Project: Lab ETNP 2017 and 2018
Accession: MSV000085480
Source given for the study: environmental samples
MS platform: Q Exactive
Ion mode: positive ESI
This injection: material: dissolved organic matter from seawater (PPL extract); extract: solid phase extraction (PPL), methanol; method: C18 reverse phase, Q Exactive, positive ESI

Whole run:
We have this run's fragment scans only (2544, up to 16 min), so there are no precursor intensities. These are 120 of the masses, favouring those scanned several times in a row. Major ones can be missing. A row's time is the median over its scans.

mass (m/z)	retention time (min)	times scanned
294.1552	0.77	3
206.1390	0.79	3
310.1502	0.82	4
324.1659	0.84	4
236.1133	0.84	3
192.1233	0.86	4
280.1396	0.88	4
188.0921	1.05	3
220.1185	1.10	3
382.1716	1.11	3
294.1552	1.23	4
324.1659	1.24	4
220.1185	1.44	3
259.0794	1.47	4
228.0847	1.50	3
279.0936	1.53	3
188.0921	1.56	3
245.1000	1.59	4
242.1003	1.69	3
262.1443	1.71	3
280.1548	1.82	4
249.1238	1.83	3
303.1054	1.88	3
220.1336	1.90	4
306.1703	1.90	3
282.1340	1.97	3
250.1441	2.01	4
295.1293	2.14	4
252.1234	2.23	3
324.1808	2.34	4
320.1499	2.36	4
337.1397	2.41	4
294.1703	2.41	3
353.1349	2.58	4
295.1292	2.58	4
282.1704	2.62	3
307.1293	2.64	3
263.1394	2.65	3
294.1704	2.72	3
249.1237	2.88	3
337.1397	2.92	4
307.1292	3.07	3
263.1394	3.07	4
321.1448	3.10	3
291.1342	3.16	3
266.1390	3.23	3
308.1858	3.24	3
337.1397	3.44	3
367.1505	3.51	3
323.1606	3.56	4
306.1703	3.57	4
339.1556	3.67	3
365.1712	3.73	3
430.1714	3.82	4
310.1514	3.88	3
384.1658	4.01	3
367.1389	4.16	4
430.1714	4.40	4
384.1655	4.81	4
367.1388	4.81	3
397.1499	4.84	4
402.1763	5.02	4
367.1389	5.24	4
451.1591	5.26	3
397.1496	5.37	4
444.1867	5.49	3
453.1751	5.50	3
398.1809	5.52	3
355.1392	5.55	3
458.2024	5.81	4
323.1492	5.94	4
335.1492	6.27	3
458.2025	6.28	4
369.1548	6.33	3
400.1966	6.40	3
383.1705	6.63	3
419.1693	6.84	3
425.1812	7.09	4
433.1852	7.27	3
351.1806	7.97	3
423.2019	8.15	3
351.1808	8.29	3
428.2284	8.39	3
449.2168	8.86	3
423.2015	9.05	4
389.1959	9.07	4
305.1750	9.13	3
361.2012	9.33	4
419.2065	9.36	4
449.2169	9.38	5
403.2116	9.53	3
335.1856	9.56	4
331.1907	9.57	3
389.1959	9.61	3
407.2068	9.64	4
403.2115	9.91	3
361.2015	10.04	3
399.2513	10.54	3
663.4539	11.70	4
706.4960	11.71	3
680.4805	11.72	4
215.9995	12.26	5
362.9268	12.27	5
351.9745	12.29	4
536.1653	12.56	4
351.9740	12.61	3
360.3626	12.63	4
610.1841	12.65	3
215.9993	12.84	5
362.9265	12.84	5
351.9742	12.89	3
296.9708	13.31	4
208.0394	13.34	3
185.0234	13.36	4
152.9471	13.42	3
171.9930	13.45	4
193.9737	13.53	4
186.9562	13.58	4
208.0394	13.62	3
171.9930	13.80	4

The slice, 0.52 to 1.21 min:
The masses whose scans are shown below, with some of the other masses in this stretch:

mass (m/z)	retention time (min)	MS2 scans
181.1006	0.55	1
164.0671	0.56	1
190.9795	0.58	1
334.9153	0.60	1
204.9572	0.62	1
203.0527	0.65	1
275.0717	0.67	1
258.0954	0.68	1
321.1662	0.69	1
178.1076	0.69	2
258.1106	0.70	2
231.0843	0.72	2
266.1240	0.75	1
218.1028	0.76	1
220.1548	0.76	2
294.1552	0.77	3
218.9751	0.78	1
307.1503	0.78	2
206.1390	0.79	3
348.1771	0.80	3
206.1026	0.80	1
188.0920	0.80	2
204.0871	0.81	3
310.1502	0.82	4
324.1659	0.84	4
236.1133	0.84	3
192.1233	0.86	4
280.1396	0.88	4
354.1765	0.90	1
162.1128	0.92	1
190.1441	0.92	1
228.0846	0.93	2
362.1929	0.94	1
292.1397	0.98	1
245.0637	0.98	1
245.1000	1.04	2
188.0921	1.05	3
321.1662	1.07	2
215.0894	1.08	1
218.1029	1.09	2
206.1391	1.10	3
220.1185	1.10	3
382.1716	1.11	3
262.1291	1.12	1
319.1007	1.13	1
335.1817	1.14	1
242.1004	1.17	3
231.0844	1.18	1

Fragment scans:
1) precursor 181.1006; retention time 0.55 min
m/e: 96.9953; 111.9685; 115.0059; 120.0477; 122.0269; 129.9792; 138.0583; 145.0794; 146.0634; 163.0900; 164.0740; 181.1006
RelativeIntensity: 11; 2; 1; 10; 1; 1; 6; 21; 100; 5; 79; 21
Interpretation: Ion C6H17N2O2S+, likely [M+H]+ of C6H16N2O2S; structure open.
Annotated peaks:
m/z 120.0477 C4H10NOS+ loss of C2H7NO
m/z 138.0583 C4H12NO2S+ loss of C2H5N
m/z 145.0794 C6H13N2S+ loss of 2 H2O
m/z 146.0634 C6H12NOS+ loss of H2O + NH3
m/z 163.0900 C6H15N2OS+ loss of H2O
m/z 164.0740 C6H14NO2S+ loss of NH3
m/z 181.1006 C6H17N2O2S+ (precursor)

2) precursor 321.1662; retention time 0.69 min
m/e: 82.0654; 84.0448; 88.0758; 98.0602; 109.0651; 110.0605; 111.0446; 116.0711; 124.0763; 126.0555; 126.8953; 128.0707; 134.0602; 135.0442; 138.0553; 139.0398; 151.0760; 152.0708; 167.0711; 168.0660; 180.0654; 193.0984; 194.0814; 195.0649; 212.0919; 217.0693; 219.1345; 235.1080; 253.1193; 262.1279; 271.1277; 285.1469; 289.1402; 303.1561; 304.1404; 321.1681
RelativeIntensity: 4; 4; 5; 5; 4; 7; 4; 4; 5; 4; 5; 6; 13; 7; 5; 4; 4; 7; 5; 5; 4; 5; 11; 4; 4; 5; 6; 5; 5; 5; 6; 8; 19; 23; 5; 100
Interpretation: Ion C13H25N2O7+, likely [M+H]+ of C13H24N2O7; structure open.
Annotated peaks:
m/z 82.0654 C5H8N+
m/z 84.0448 C4H6NO+
m/z 88.0758 C4H10NO+
m/z 98.0602 C5H8NO+
m/z 109.0651 C7H9O+
m/z 110.0605 C6H8NO+
m/z 111.0446 C6H7O2+
m/z 116.0711 C5H10NO2+
m/z 124.0763 C7H10NO+ loss of C6H15NO6
m/z 126.0555 C6H8NO2+ loss of C7H17NO5
m/z 128.0707 C6H10NO2+ loss of C7H15NO5
m/z 134.0602 C8H8NO+
m/z 135.0442 C8H7O2+
m/z 138.0553 C7H8NO2+
m/z 139.0398 C7H7O3+
m/z 151.0760 C9H11O2+
m/z 152.0708 C8H10NO2+
m/z 167.0711 C9H11O3+
m/z 168.0660 C8H10NO3+
m/z 193.0984 C10H13N2O2+
m/z 194.0814 C10H12NO3+
m/z 195.0649 C10H11O4+
m/z 212.0919 C10H14NO4+
m/z 219.1345 C9H19N2O4+ loss of C4H6O3
m/z 235.1080 C12H15N2O3+
m/z 253.1193 C12H17N2O4+
m/z 262.1279 C11H20NO6+ loss of C2H5NO
m/z 289.1402 C12H21N2O6+ loss of CH4O
m/z 303.1561 C13H23N2O6+ loss of H2O
m/z 304.1404 C13H22NO7+ loss of NH3
m/z 321.1681 C13H25N2O7+ (precursor)

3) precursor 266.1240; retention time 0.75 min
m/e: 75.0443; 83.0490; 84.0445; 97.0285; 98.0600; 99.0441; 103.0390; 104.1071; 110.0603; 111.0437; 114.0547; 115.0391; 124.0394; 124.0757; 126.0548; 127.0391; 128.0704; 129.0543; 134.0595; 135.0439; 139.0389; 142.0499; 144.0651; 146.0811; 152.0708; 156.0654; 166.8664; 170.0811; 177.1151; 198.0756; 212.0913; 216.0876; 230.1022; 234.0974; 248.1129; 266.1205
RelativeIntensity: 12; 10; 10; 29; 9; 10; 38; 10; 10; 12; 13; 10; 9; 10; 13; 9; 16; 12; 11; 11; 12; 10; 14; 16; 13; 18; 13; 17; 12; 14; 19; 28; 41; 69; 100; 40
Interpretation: Ion C10H20NO7+, likely [M+H]+ of C10H19NO7; structure open.
Annotated peaks:
m/z 75.0443 C3H7O2+ loss of C7H13NO5
m/z 83.0490 C5H7O+ loss of C5H13NO6
m/z 84.0445 C4H6NO+ loss of C6H14O6
m/z 97.0285 C5H5O2+
m/z 98.0600 C5H8NO+ loss of C5H12O6
m/z 99.0441 C5H7O2+ loss of C5H13NO5
m/z 103.0390 C4H7O3+ loss of C6H13NO4
m/z 104.1071 C5H14NO+ loss of C5H6O6
m/z 110.0603 C6H8NO+
m/z 111.0437 C6H7O2+
m/z 114.0547 C5H8NO2+ loss of C5H12O5
m/z 115.0391 C5H7O3+ loss of C5H13NO4
m/z 124.0394 C6H6NO2+
m/z 124.0757 C7H10NO+
m/z 126.0548 C6H8NO2+
m/z 127.0391 C6H7O3+
m/z 128.0704 C6H10NO2+ loss of C4H10O5
m/z 129.0543 C6H9O3+ loss of C4H11NO4
m/z 134.0595 C8H8NO+
m/z 135.0439 C8H7O2+
m/z 139.0389 C7H7O3+
m/z 142.0499 C6H8NO3+
m/z 144.0651 C6H10NO3+ loss of C4H10O4
m/z 146.0811 C6H12NO3+ loss of C4H8O4
m/z 152.0708 C8H10NO2+
m/z 156.0654 C7H10NO3+
m/z 170.0811 C8H12NO3+
m/z 198.0756 C9H12NO4+
m/z 212.0913 C10H14NO4+ loss of 3 H2O
m/z 216.0876 C9H14NO5+
m/z 230.1022 C10H16NO5+ loss of 2 H2O
m/z 234.0974 C9H16NO6+ loss of CH4O
m/z 248.1129 C10H18NO6+ loss of H2O

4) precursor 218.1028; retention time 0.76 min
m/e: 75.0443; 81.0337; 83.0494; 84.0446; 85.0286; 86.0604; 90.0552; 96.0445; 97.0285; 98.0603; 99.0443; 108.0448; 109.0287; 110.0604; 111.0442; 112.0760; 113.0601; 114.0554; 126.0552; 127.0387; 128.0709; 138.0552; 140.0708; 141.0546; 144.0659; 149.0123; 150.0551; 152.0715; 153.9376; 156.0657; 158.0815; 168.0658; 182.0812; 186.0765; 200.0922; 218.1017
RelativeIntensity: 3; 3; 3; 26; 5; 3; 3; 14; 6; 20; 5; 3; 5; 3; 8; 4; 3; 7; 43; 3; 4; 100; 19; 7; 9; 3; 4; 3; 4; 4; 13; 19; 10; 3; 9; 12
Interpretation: Composition C9H16NO5+; not identified further.
Annotated peaks:
m/z 84.0446 C4H6NO+ loss of C5H10O4
m/z 85.0286 C4H5O2+ loss of C5H11NO3
m/z 96.0445 C5H6NO+ loss of C4H10O4
m/z 97.0285 C5H5O2+ loss of C4H11NO3
m/z 98.0603 C5H8NO+ loss of C4H8O4
m/z 99.0443 C5H7O2+ loss of C4H9NO3
m/z 109.0287 C6H5O2+
m/z 111.0442 C6H7O2+ loss of C3H9NO3
m/z 114.0554 C5H8NO2+ loss of C4H8O3
m/z 126.0552 C6H8NO2+ loss of C3H8O3
m/z 138.0552 C7H8NO2+
m/z 140.0708 C7H10NO2+ loss of C2H6O3
m/z 141.0546 C7H9O3+ loss of C2H7NO2
m/z 144.0659 C6H10NO3+ loss of C3H6O2
m/z 156.0657 C7H10NO3+ loss of C2H6O2
m/z 158.0815 C7H12NO3+ loss of C2H4O2
m/z 168.0658 C8H10NO3+
m/z 182.0812 C9H12NO3+ loss of 2 H2O
m/z 200.0922 C9H14NO4+ loss of H2O
m/z 218.1017 C9H16NO5+ (precursor)

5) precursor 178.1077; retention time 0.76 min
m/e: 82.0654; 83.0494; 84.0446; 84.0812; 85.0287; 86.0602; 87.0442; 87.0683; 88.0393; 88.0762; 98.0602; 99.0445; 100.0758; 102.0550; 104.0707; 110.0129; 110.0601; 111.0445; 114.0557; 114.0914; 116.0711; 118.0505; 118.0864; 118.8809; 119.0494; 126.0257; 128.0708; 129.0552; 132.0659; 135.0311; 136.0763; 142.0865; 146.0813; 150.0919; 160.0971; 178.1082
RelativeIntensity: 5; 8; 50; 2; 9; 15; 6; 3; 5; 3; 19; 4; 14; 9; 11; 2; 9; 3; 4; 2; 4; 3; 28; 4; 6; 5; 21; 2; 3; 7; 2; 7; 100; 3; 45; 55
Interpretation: Ion C7H16NO4+, likely [M+H]+ of C7H15NO4; structure open.
Annotated peaks:
m/z 82.0654 C5H8N+
m/z 83.0494 C5H7O+
m/z 84.0446 C4H6NO+
m/z 85.0287 C4H5O2+
m/z 86.0602 C4H8NO+ loss of C3H8O3
m/z 87.0442 C4H7O2+ loss of C3H9NO2
m/z 88.0393 C3H6NO2+ loss of C4H10O2
m/z 98.0602 C5H8NO+
m/z 99.0445 C5H7O2+
m/z 100.0758 C5H10NO+ loss of C2H6O3
m/z 102.0550 C4H8NO2+ loss of C3H8O2
m/z 104.0707 C4H10NO2+ loss of C3H6O2
m/z 110.0601 C6H8NO+
m/z 116.0711 C5H10NO2+ loss of C2H6O2
m/z 118.0864 C5H12NO2+ loss of C2H4O2
m/z 128.0708 C6H10NO2+
m/z 142.0865 C7H12NO2+ loss of 2 H2O
m/z 146.0813 C6H12NO3+ loss of CH4O
m/z 160.0971 C7H14NO3+ loss of H2O
m/z 178.1082 C7H16NO4+ (precursor)

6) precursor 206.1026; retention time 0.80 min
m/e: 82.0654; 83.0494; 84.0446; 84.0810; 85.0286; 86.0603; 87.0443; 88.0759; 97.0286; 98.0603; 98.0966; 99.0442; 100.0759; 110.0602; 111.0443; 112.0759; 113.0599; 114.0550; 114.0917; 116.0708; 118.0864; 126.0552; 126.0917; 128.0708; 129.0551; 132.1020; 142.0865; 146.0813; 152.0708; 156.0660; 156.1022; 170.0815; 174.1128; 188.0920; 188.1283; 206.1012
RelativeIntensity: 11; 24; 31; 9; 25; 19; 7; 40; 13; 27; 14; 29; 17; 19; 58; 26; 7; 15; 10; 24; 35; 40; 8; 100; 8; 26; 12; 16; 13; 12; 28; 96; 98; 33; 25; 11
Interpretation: Composition C8H16NO5+; not identified further.
Annotated peaks:
m/z 82.0654 C5H8N+ loss of C3H8O5
m/z 83.0494 C5H7O+ loss of C3H9NO4
m/z 84.0446 C4H6NO+ loss of C4H10O4
m/z 84.0810 C5H10N+ loss of C3H6O5
m/z 85.0286 C4H5O2+ loss of C4H11NO3
m/z 86.0603 C4H8NO+ loss of C4H8O4
m/z 87.0443 C4H7O2+ loss of C4H9NO3
m/z 88.0759 C4H10NO+ loss of C4H6O4
m/z 97.0286 C5H5O2+
m/z 98.0603 C5H8NO+ loss of C3H8O4
m/z 98.0966 C6H12N+ loss of C2H4O5
m/z 99.0442 C5H7O2+ loss of C3H9NO3
m/z 100.0759 C5H10NO+ loss of C3H6O4
m/z 110.0602 C6H8NO+
m/z 111.0443 C6H7O2+
m/z 112.0759 C6H10NO+ loss of C2H6O4
m/z 113.0599 C6H9O2+ loss of C2H7NO3
m/z 114.0550 C5H8NO2+ loss of C3H8O3
m/z 114.0917 C6H12NO+ loss of C2H4O4
m/z 116.0708 C5H10NO2+ loss of C3H6O3
m/z 118.0864 C5H12NO2+ loss of C3H4O3
m/z 126.0552 C6H8NO2+
m/z 126.0917 C7H12NO+ loss of CH4O4
m/z 128.0708 C6H10NO2+ loss of C2H6O3
m/z 129.0551 C6H9O3+ loss of C2H7NO2
m/z 132.1020 C6H14NO2+ loss of C2H2O3
m/z 142.0865 C7H12NO2+ loss of CH2O2 + H2O
m/z 146.0813 C6H12NO3+ loss of C2H4O2
m/z 152.0708 C8H10NO2+ loss of 3 H2O
m/z 156.0660 C7H10NO3+
m/z 170.0815 C8H12NO3+ loss of 2 H2O
m/z 188.0920 C8H14NO4+ loss of H2O
m/z 206.1012 C8H16NO5+ (precursor)

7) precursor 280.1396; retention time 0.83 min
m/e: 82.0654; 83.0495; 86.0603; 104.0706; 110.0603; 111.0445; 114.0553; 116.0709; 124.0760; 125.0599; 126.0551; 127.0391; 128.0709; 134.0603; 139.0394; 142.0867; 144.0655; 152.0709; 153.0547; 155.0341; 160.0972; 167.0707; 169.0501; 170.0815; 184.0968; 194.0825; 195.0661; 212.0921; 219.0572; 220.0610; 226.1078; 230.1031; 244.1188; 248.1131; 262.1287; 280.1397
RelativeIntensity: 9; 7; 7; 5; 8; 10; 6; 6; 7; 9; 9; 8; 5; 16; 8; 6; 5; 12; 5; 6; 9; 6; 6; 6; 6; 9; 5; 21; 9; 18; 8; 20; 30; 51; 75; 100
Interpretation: Ion C11H22NO7+, likely [M+H]+ of C11H21NO7; structure open.
Annotated peaks:
m/z 82.0654 C5H8N+ loss of C6H14O7
m/z 83.0495 C5H7O+ loss of C6H15NO6
m/z 86.0603 C4H8NO+ loss of C7H14O6
m/z 104.0706 C4H10NO2+ loss of C7H12O5
m/z 110.0603 C6H8NO+
m/z 111.0445 C6H7O2+
m/z 114.0553 C5H8NO2+ loss of C6H14O5
m/z 116.0709 C5H10NO2+ loss of C6H12O5
m/z 124.0760 C7H10NO+
m/z 125.0599 C7H9O2+
m/z 126.0551 C6H8NO2+
m/z 127.0391 C6H7O3+
m/z 128.0709 C6H10NO2+ loss of C5H12O5
m/z 134.0603 C8H8NO+
m/z 139.0394 C7H7O3+
m/z 142.0867 C7H12NO2+ loss of C4H10O5
m/z 144.0655 C6H10NO3+ loss of C5H12O4
m/z 152.0709 C8H10NO2+
m/z 153.0547 C8H9O3+
m/z 160.0972 C7H14NO3+ loss of C4H8O4
m/z 167.0707 C9H11O3+
m/z 169.0501 C8H9O4+
m/z 170.0815 C8H12NO3+
m/z 184.0968 C9H14NO3+
m/z 195.0661 C10H11O4+
m/z 212.0921 C10H14NO4+
m/z 226.1078 C11H16NO4+ loss of 3 H2O
m/z 230.1031 C10H16NO5+
m/z 244.1188 C11H18NO5+ loss of 2 H2O
m/z 248.1131 C10H18NO6+ loss of CH4O
m/z 262.1287 C11H20NO6+ loss of H2O
m/z 280.1397 C11H22NO7+ (precursor)

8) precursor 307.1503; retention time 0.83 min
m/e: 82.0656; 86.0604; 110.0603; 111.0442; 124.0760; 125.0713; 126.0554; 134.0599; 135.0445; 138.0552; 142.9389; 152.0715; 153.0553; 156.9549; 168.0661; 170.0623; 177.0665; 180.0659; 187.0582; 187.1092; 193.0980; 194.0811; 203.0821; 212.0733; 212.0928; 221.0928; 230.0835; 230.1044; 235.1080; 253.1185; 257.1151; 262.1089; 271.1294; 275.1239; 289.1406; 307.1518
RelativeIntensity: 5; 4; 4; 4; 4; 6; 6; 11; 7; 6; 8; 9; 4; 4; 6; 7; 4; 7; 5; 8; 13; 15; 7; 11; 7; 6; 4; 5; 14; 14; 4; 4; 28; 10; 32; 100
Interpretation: Ion C12H23N2O7+, likely [M+H]+ of C12H22N2O7; structure open.
Annotated peaks:
m/z 82.0656 C5H8N+
m/z 86.0604 C4H8NO+
m/z 110.0603 C6H8NO+ loss of C6H15NO6
m/z 111.0442 C6H7O2+ loss of C6H16N2O5
m/z 124.0760 C7H10NO+ loss of C5H13NO6
m/z 125.0713 C6H9N2O+ loss of C6H14O6
m/z 126.0554 C6H8NO2+ loss of C6H15NO5
m/z 134.0599 C8H8NO+
m/z 135.0445 C8H7O2+
m/z 138.0552 C7H8NO2+
m/z 152.0715 C8H10NO2+
m/z 153.0553 C8H9O3+
m/z 168.0661 C8H10NO3+
m/z 177.0665 C9H9N2O2+
m/z 180.0659 C9H10NO3+
m/z 193.0980 C10H13N2O2+
m/z 194.0811 C10H12NO3+
m/z 203.0821 C11H11N2O2+
m/z 212.0928 C10H14NO4+
m/z 221.0928 C11H13N2O3+
m/z 235.1080 C12H15N2O3+
m/z 253.1185 C12H17N2O4+ loss of 3 H2O
m/z 271.1294 C12H19N2O5+ loss of 2 H2O
m/z 275.1239 C11H19N2O6+ loss of CH4O
m/z 289.1406 C12H21N2O6+ loss of H2O
m/z 307.1518 C12H23N2O7+ (precursor)

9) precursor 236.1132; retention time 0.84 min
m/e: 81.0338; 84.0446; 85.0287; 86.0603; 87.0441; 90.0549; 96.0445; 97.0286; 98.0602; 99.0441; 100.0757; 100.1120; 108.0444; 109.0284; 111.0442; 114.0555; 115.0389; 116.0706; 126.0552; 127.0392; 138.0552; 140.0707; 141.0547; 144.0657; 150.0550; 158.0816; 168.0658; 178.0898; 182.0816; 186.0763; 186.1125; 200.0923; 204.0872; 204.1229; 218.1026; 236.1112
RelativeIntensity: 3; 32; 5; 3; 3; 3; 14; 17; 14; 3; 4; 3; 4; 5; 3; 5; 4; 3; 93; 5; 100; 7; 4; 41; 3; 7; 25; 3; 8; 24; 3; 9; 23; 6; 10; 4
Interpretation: [M+H]+ of C9H17NO6; probably Methyl 2-acetamido-2-deoxy-glucopyranoside, COC1OC(CO)C(O)C(O)C1NC(C)=O or a near isomer.
Annotated peaks:
m/z 84.0446 C4H6NO+ loss of C5H12O5
m/z 85.0287 C4H5O2+ loss of C5H13NO4
m/z 96.0445 C5H6NO+
m/z 97.0286 C5H5O2+
m/z 98.0602 C5H8NO+ loss of C4H10O5
m/z 109.0284 C6H5O2+
m/z 114.0555 C5H8NO2+ loss of C4H10O4
m/z 126.0552 C6H8NO2+
m/z 127.0392 C6H7O3+
m/z 138.0552 C7H8NO2+
m/z 140.0707 C7H10NO2+
m/z 141.0547 C7H9O3+
m/z 144.0657 C6H10NO3+ loss of C3H8O3
m/z 158.0816 C7H12NO3+ loss of C2H6O3
m/z 168.0658 C8H10NO3+
m/z 182.0816 C9H12NO3+ loss of 3 H2O
m/z 186.0763 C8H12NO4+
m/z 200.0923 C9H14NO4+ loss of 2 H2O
m/z 204.0872 C8H14NO5+ loss of CH4O
m/z 218.1026 C9H16NO5+ loss of H2O
m/z 236.1112 C9H18NO6+ (precursor)

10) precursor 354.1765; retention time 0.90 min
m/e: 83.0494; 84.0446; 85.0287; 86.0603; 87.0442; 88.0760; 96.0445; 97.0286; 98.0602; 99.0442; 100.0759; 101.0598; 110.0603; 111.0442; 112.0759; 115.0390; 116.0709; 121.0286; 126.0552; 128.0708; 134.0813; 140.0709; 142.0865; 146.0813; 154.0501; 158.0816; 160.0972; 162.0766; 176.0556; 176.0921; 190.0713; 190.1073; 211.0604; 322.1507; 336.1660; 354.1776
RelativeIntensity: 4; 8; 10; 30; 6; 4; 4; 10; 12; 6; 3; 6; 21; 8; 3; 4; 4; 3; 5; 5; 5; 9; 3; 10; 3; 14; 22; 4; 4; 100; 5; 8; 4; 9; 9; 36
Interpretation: Composition C14H28NO9+; not identified further.
Annotated peaks:
m/z 84.0446 C4H6NO+
m/z 85.0287 C4H5O2+
m/z 86.0603 C4H8NO+
m/z 87.0442 C4H7O2+
m/z 88.0760 C4H10NO+
m/z 96.0445 C5H6NO+
m/z 97.0286 C5H5O2+
m/z 98.0602 C5H8NO+
m/z 99.0442 C5H7O2+
m/z 101.0598 C5H9O2+
m/z 110.0603 C6H8NO+
m/z 111.0442 C6H7O2+
m/z 115.0390 C5H7O3+
m/z 116.0709 C5H10NO2+
m/z 126.0552 C6H8NO2+
m/z 128.0708 C6H10NO2+
m/z 134.0813 C5H12NO3+
m/z 140.0709 C7H10NO2+
m/z 146.0813 C6H12NO3+
m/z 158.0816 C7H12NO3+ loss of C7H16O6
m/z 160.0972 C7H14NO3+ loss of C7H14O6
m/z 162.0766 C6H12NO4+ loss of C8H16O5
m/z 176.0921 C7H14NO4+ loss of C7H14O5
m/z 190.0713 C7H12NO5+ loss of C7H16O4
m/z 190.1073 C8H16NO4+ loss of C6H12O5
m/z 322.1507 C13H24NO8+ loss of CH4O
m/z 336.1660 C14H26NO8+ loss of H2O
m/z 354.1776 C14H28NO9+ (precursor)

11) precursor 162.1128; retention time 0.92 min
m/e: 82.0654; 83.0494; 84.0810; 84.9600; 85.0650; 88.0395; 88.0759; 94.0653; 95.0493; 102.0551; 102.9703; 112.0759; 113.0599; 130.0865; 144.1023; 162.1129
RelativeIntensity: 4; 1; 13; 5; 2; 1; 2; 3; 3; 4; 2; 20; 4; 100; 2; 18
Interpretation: Composition C7H16NO3+; not identified further.
Annotated peaks:
m/z 84.0810 C5H10N+ loss of C2H6O3
m/z 112.0759 C6H10NO+
m/z 113.0599 C6H9O2+
m/z 130.0865 C6H12NO2+ loss of CH4O
m/z 162.1129 C7H16NO3+ (precursor)

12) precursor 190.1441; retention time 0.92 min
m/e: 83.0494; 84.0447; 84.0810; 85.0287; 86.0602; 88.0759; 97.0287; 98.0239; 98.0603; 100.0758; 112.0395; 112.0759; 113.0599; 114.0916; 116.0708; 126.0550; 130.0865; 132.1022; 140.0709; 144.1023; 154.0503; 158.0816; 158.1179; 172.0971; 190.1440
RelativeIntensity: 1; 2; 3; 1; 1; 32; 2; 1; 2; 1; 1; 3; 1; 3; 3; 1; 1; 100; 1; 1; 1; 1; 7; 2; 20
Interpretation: Ion C9H20NO3+, likely [M+H]+ of C9H19NO3; structure open. Class: Organooxygen compounds.
Annotated peaks:
m/z 88.0759 C4H10NO+ loss of C5H10O2
m/z 132.1022 C6H14NO2+ loss of C3H6O
m/z 158.1179 C8H16NO2+ loss of CH4O
m/z 190.1440 C9H20NO3+ (precursor)
Ranked candidates for C9H19NO3 [M+H]+:
6% 4-[bis(2-hydroxyethyl)amino]pentan-2-one, CC(=O)CC(C)N(CCO)CCO
5% 4-(dimethylamino)-6-methoxy-2-methyloxan-3-ol, COC1CC(N(C)C)C(O)C(C)O1
89% other

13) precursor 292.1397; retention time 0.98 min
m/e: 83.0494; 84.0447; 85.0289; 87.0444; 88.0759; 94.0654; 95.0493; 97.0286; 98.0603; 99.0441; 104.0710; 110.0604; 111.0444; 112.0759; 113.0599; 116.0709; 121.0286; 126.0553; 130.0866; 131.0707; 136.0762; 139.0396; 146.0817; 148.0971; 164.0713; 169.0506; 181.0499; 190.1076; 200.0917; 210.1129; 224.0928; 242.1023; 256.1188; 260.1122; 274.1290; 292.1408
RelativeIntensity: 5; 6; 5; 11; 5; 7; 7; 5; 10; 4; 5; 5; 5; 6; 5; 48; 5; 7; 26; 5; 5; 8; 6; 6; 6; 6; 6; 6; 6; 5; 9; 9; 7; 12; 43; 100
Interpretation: Composition C12H22NO7+; not identified further.
Annotated peaks:
m/z 83.0494 C5H7O+
m/z 84.0447 C4H6NO+
m/z 85.0289 C4H5O2+
m/z 87.0444 C4H7O2+
m/z 88.0759 C4H10NO+
m/z 94.0654 C6H8N+ loss of C6H14O7
m/z 95.0493 C6H7O+ loss of C6H15NO6
m/z 97.0286 C5H5O2+ loss of C7H17NO5
m/z 98.0603 C5H8NO+ loss of C7H14O6
m/z 99.0441 C5H7O2+ loss of C7H15NO5
m/z 104.0710 C4H10NO2+ loss of C8H12O5
m/z 110.0604 C6H8NO+ loss of C6H14O6
m/z 111.0444 C6H7O2+ loss of C6H15NO5
m/z 112.0759 C6H10NO+ loss of C6H12O6
m/z 113.0599 C6H9O2+ loss of C6H13NO5
m/z 116.0709 C5H10NO2+ loss of C7H12O5
m/z 121.0286 C7H5O2+
m/z 126.0553 C6H8NO2+ loss of C6H14O5
m/z 130.0866 C6H12NO2+ loss of C6H10O5
m/z 131.0707 C6H11O3+ loss of C6H11NO4
m/z 136.0762 C8H10NO+
m/z 139.0396 C7H7O3+
m/z 146.0817 C6H12NO3+ loss of C6H10O4
m/z 148.0971 C6H14NO3+ loss of C6H8O4
m/z 164.0713 C9H10NO2+
m/z 181.0499 C9H9O4+
m/z 190.1076 C8H16NO4+ loss of C4H6O3
m/z 200.0917 C9H14NO4+ loss of C3H8O3
m/z 210.1129 C11H16NO3+
m/z 224.0928 C11H14NO4+
m/z 242.1023 C11H16NO5+
m/z 256.1188 C12H18NO5+ loss of 2 H2O
m/z 274.1290 C12H20NO6+ loss of H2O
m/z 292.1408 C12H22NO7+ (precursor)

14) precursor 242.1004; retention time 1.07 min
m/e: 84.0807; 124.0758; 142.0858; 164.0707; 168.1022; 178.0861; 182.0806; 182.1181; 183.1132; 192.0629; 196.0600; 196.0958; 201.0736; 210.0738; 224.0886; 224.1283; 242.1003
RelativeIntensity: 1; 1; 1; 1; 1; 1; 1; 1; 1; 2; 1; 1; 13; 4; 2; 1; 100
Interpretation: Ion C9H17NNaO5+, likely [M+Na]+ of C9H17NO5; structure open. Class: Organooxygen compounds. Another ion of the same compound would help confirm this.
Annotated peaks:
m/z 84.0807 C5H10N+ loss of C4H7NaO5
m/z 124.0758 C7H10NO+
m/z 164.0707 C9H10NO2+
m/z 168.1022 C9H14NO2+
m/z 182.0806 C9H12NO3+
m/z 201.0736 C7H14NaO5+ loss of C2H3N
m/z 210.0738 C8H13NNaO4+ loss of CH4O
m/z 242.1003 C9H17NNaO5+ (precursor)

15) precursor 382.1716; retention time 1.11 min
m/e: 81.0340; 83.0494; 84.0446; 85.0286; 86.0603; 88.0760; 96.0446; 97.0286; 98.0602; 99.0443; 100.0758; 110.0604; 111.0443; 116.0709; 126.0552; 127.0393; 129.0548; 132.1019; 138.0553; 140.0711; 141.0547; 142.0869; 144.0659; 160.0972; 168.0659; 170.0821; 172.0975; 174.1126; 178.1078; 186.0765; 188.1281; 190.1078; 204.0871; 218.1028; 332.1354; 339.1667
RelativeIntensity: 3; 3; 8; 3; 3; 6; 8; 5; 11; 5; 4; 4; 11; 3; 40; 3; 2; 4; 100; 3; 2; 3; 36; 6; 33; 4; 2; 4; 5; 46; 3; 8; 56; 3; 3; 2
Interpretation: Ion C15H28NO10+, likely [M+H]+ of C15H27NO10; structure open. Class: Organooxygen compounds.
Annotated peaks:
m/z 84.0446 C4H6NO+
m/z 88.0760 C4H10NO+
m/z 96.0446 C5H6NO+
m/z 97.0286 C5H5O2+
m/z 98.0602 C5H8NO+
m/z 99.0443 C5H7O2+
m/z 110.0604 C6H8NO+
m/z 111.0443 C6H7O2+
m/z 126.0552 C6H8NO2+
m/z 138.0553 C7H8NO2+
m/z 144.0659 C6H10NO3+
m/z 160.0972 C7H14NO3+
m/z 168.0659 C8H10NO3+
m/z 178.1078 C7H16NO4+
m/z 186.0765 C8H12NO4+ loss of C7H16O6
m/z 190.1078 C8H16NO4+ loss of C7H12O6
m/z 204.0871 C8H14NO5+ loss of C7H14O5

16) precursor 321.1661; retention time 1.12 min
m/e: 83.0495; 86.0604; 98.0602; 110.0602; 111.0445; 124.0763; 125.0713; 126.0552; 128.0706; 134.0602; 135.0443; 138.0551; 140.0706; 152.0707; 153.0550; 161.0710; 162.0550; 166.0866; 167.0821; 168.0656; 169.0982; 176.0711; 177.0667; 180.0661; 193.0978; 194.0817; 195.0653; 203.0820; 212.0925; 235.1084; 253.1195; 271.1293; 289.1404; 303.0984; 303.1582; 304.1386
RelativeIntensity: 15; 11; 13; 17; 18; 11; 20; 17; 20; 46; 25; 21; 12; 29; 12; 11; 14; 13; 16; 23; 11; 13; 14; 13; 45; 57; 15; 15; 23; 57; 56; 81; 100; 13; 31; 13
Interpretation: Ion C13H25N2O7+, likely [M+H]+ of C13H24N2O7; structure open.
Annotated peaks:
m/z 83.0495 C5H7O+
m/z 86.0604 C4H8NO+
m/z 98.0602 C5H8NO+
m/z 110.0602 C6H8NO+
m/z 111.0445 C6H7O2+
m/z 124.0763 C7H10NO+ loss of C6H15NO6
m/z 125.0713 C6H9N2O+ loss of C7H16O6
m/z 126.0552 C6H8NO2+ loss of C7H17NO5
m/z 128.0706 C6H10NO2+ loss of C7H15NO5
m/z 134.0602 C8H8NO+
m/z 135.0443 C8H7O2+
m/z 138.0551 C7H8NO2+
m/z 140.0706 C7H10NO2+ loss of C6H15NO5
m/z 152.0707 C8H10NO2+
m/z 153.0550 C8H9O3+
m/z 161.0710 C9H9N2O+
m/z 162.0550 C9H8NO2+
m/z 166.0866 C9H12NO2+
m/z 167.0821 C8H11N2O2+
m/z 168.0656 C8H10NO3+
m/z 169.0982 C8H13N2O2+ loss of C5H12O5
m/z 176.0711 C10H10NO2+
m/z 193.0978 C10H13N2O2+
m/z 194.0817 C10H12NO3+
m/z 195.0653 C10H11O4+
m/z 203.0820 C11H11N2O2+
m/z 212.0925 C10H14NO4+
m/z 235.1084 C12H15N2O3+
m/z 253.1195 C12H17N2O4+
m/z 271.1293 C12H19N2O5+
m/z 289.1404 C12H21N2O6+ loss of CH4O
m/z 304.1386 C13H22NO7+ loss of NH3

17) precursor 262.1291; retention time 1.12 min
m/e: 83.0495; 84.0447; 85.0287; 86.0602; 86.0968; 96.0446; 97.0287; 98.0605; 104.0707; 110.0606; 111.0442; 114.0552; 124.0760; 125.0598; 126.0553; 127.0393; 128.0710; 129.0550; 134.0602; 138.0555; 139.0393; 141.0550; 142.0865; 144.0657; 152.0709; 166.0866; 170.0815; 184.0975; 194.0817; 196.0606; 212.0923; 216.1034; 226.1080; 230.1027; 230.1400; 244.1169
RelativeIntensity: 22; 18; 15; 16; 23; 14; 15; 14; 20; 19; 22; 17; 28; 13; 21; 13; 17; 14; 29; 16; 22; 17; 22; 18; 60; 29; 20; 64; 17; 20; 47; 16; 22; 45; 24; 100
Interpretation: Ion C11H20NO6+, likely [M+H]+ of C11H19NO6; structure open.
Annotated peaks:
m/z 83.0495 C5H7O+ loss of C6H13NO5
m/z 84.0447 C4H6NO+ loss of C7H14O5
m/z 85.0287 C4H5O2+ loss of C7H15NO4
m/z 86.0602 C4H8NO+ loss of C7H12O5
m/z 86.0968 C5H12N+ loss of C6H8O6
m/z 96.0446 C5H6NO+ loss of C6H14O5
m/z 97.0287 C5H5O2+ loss of C6H15NO4
m/z 98.0605 C5H8NO+ loss of C6H12O5
m/z 104.0707 C4H10NO2+ loss of C7H10O4
m/z 110.0606 C6H8NO+ loss of C5H12O5
m/z 111.0442 C6H7O2+ loss of C5H13NO4
m/z 114.0552 C5H8NO2+ loss of C6H12O4
m/z 124.0760 C7H10NO+ loss of C4H10O5
m/z 125.0598 C7H9O2+ loss of C4H11NO4
m/z 126.0553 C6H8NO2+ loss of C5H12O4
m/z 127.0393 C6H7O3+ loss of C5H13NO3
m/z 128.0710 C6H10NO2+ loss of C5H10O4
m/z 129.0550 C6H9O3+ loss of C5H11NO3
m/z 134.0602 C8H8NO+
m/z 138.0555 C7H8NO2+
m/z 139.0393 C7H7O3+
m/z 141.0550 C7H9O3+ loss of C4H11NO3
m/z 142.0865 C7H12NO2+ loss of C4H8O4
m/z 144.0657 C6H10NO3+ loss of C5H10O3
m/z 152.0709 C8H10NO2+
m/z 166.0866 C9H12NO2+
m/z 170.0815 C8H12NO3+ loss of C3H8O3
m/z 184.0975 C9H14NO3+ loss of C2H6O3
m/z 194.0817 C10H12NO3+
m/z 196.0606 C9H10NO4+
m/z 212.0923 C10H14NO4+
m/z 226.1080 C11H16NO4+ loss of 2 H2O
m/z 230.1027 C10H16NO5+ loss of CH4O

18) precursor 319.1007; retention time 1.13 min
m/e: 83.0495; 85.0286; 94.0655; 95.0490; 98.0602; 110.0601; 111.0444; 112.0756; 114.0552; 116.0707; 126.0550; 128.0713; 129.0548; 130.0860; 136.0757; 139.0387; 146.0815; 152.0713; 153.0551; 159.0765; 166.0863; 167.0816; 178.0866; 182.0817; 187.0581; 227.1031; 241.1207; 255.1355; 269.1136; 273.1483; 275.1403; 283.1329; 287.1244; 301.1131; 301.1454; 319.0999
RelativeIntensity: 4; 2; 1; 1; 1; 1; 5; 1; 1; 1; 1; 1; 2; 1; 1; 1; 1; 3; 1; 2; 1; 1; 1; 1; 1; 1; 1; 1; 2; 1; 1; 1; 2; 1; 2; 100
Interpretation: Ion C11H20NaO9+, likely [M+Na]+ of C11H20O9; structure open.

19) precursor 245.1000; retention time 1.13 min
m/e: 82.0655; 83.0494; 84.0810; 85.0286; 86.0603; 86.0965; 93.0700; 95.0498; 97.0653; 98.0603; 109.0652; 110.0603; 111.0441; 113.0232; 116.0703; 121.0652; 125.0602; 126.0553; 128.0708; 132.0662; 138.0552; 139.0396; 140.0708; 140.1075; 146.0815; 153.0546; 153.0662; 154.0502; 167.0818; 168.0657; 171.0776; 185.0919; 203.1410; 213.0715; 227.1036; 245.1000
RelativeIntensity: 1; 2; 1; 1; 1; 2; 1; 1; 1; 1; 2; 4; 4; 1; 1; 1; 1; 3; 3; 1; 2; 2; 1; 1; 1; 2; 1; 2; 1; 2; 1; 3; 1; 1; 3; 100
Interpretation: Fragments with one fitting formula: 168.0657 C8H10NO3+, 167.0818 C8H11N2O2+, 153.0662 C7H9N2O2+, 153.0546 C8H9O3+, 140.1075 C8H14NO+, 140.0708 C7H10NO2+, 138.0552 C7H8NO2+, 128.0708 C6H10NO2+, 126.0553 C6H8NO2+, 121.0652 C8H9O+, 116.0703 C5H10NO2+, 113.0232 C5H5O3+, 110.0603 C6H8NO+, 109.0652 C7H9O+, 98.0603 C5H8NO+, 95.0498 C6H7O+, 93.0700 C7H9+, 86.0965 C5H12N+, 86.0603 C4H8NO+, 84.0810 C5H10N+, 83.0494 C5H7O+, 82.0655 C5H8N+. Possible markers: 86.0965 (leucine or isoleucine immonium), 84.0810 (lysine or pipecolate immonium).

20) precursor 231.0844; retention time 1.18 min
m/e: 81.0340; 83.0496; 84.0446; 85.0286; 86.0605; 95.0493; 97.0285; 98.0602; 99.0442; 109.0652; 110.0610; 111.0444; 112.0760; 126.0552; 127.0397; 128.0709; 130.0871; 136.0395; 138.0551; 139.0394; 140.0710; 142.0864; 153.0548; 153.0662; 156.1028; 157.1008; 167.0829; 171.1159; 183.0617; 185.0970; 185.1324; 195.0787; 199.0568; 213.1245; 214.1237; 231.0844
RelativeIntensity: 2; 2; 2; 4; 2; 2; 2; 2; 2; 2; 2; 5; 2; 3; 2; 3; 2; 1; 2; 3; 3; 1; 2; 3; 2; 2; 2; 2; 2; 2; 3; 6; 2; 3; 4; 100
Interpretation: Fragments with one fitting formula: 157.1008 C12H13+, 153.0662 C7H9N2O2+, 140.0710 C7H10NO2+, 138.0551 C7H8NO2+, 128.0709 C6H10NO2+, 126.0552 C6H8NO2+, 112.0760 C6H10NO+, 98.0602 C5H8NO+, 95.0493 C6H7O+, 86.0605 C4H8NO+, 84.0446 C4H6NO+, 81.0340 C5H5O+. Possible markers: 84.0446 (glutamate or glutamine fragment).

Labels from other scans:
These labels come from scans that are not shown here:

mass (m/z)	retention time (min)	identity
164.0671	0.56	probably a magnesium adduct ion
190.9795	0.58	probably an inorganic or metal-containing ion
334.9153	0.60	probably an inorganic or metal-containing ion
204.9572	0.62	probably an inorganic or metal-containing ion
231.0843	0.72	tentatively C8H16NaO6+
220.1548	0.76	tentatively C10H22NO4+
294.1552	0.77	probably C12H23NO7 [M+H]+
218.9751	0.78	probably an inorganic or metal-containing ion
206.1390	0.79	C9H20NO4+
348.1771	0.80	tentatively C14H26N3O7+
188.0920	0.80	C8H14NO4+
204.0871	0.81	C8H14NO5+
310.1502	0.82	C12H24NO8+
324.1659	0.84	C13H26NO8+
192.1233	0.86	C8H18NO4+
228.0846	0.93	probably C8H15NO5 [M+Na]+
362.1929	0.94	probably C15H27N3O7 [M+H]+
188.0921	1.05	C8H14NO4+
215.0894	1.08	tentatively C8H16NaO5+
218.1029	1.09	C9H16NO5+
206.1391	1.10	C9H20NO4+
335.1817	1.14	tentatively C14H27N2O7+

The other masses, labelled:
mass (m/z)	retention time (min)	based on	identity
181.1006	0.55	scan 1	probably C6H16N2O2S [M+H]+
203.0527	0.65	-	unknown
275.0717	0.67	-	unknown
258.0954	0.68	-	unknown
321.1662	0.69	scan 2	probably C13H24N2O7 [M+H]+
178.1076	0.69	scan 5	probably C7H15NO4 [M+H]+
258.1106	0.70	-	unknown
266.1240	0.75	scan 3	probably C10H19NO7 [M+H]+
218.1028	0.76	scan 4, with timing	probably [M+H-H2O]+ of the molecule that gives 236.1133 (likely Methyl 2-acetamido-2-deoxy-glucopyranoside or an isomer)
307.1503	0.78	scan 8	probably C12H22N2O7 [M+H]+
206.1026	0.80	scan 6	C8H16NO5+
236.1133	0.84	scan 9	likely Methyl 2-acetamido-2-deoxy-glucopyranoside or an isomer, C9H17NO6 [M+H]+
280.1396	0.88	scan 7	probably C11H21NO7 [M+H]+
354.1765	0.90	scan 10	C14H28NO9+
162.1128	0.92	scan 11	C7H16NO3+
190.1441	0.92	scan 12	probably C9H19NO3 [M+H]+
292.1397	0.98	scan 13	C12H22NO7+
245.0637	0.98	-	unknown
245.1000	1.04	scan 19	unknown
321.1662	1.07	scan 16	probably C13H24N2O7 [M+H]+
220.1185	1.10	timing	probably [M+H]+ of the molecule that gives 242.1004 (C9H17NO5)
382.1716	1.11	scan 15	probably C15H27NO10 [M+H]+
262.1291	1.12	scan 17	probably C11H19NO6 [M+H]+
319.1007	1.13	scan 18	probably C11H20O9 [M+Na]+
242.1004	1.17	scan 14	probably C9H17NO5 [M+Na]+
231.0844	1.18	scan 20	unknown

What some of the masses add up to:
- At 0.84 min, 2 masses probably come from one molecule, likely Methyl 2-acetamido-2-deoxy-glucopyranoside or an isomer (C9H17NO6): 236.1133 [M+H]+ and 218.1028 [M+H-H2O]+.
- At 1.17 min, 2 masses probably come from one molecule, C9H17NO5: 242.1004 [M+Na]+ and 220.1185 [M+H]+.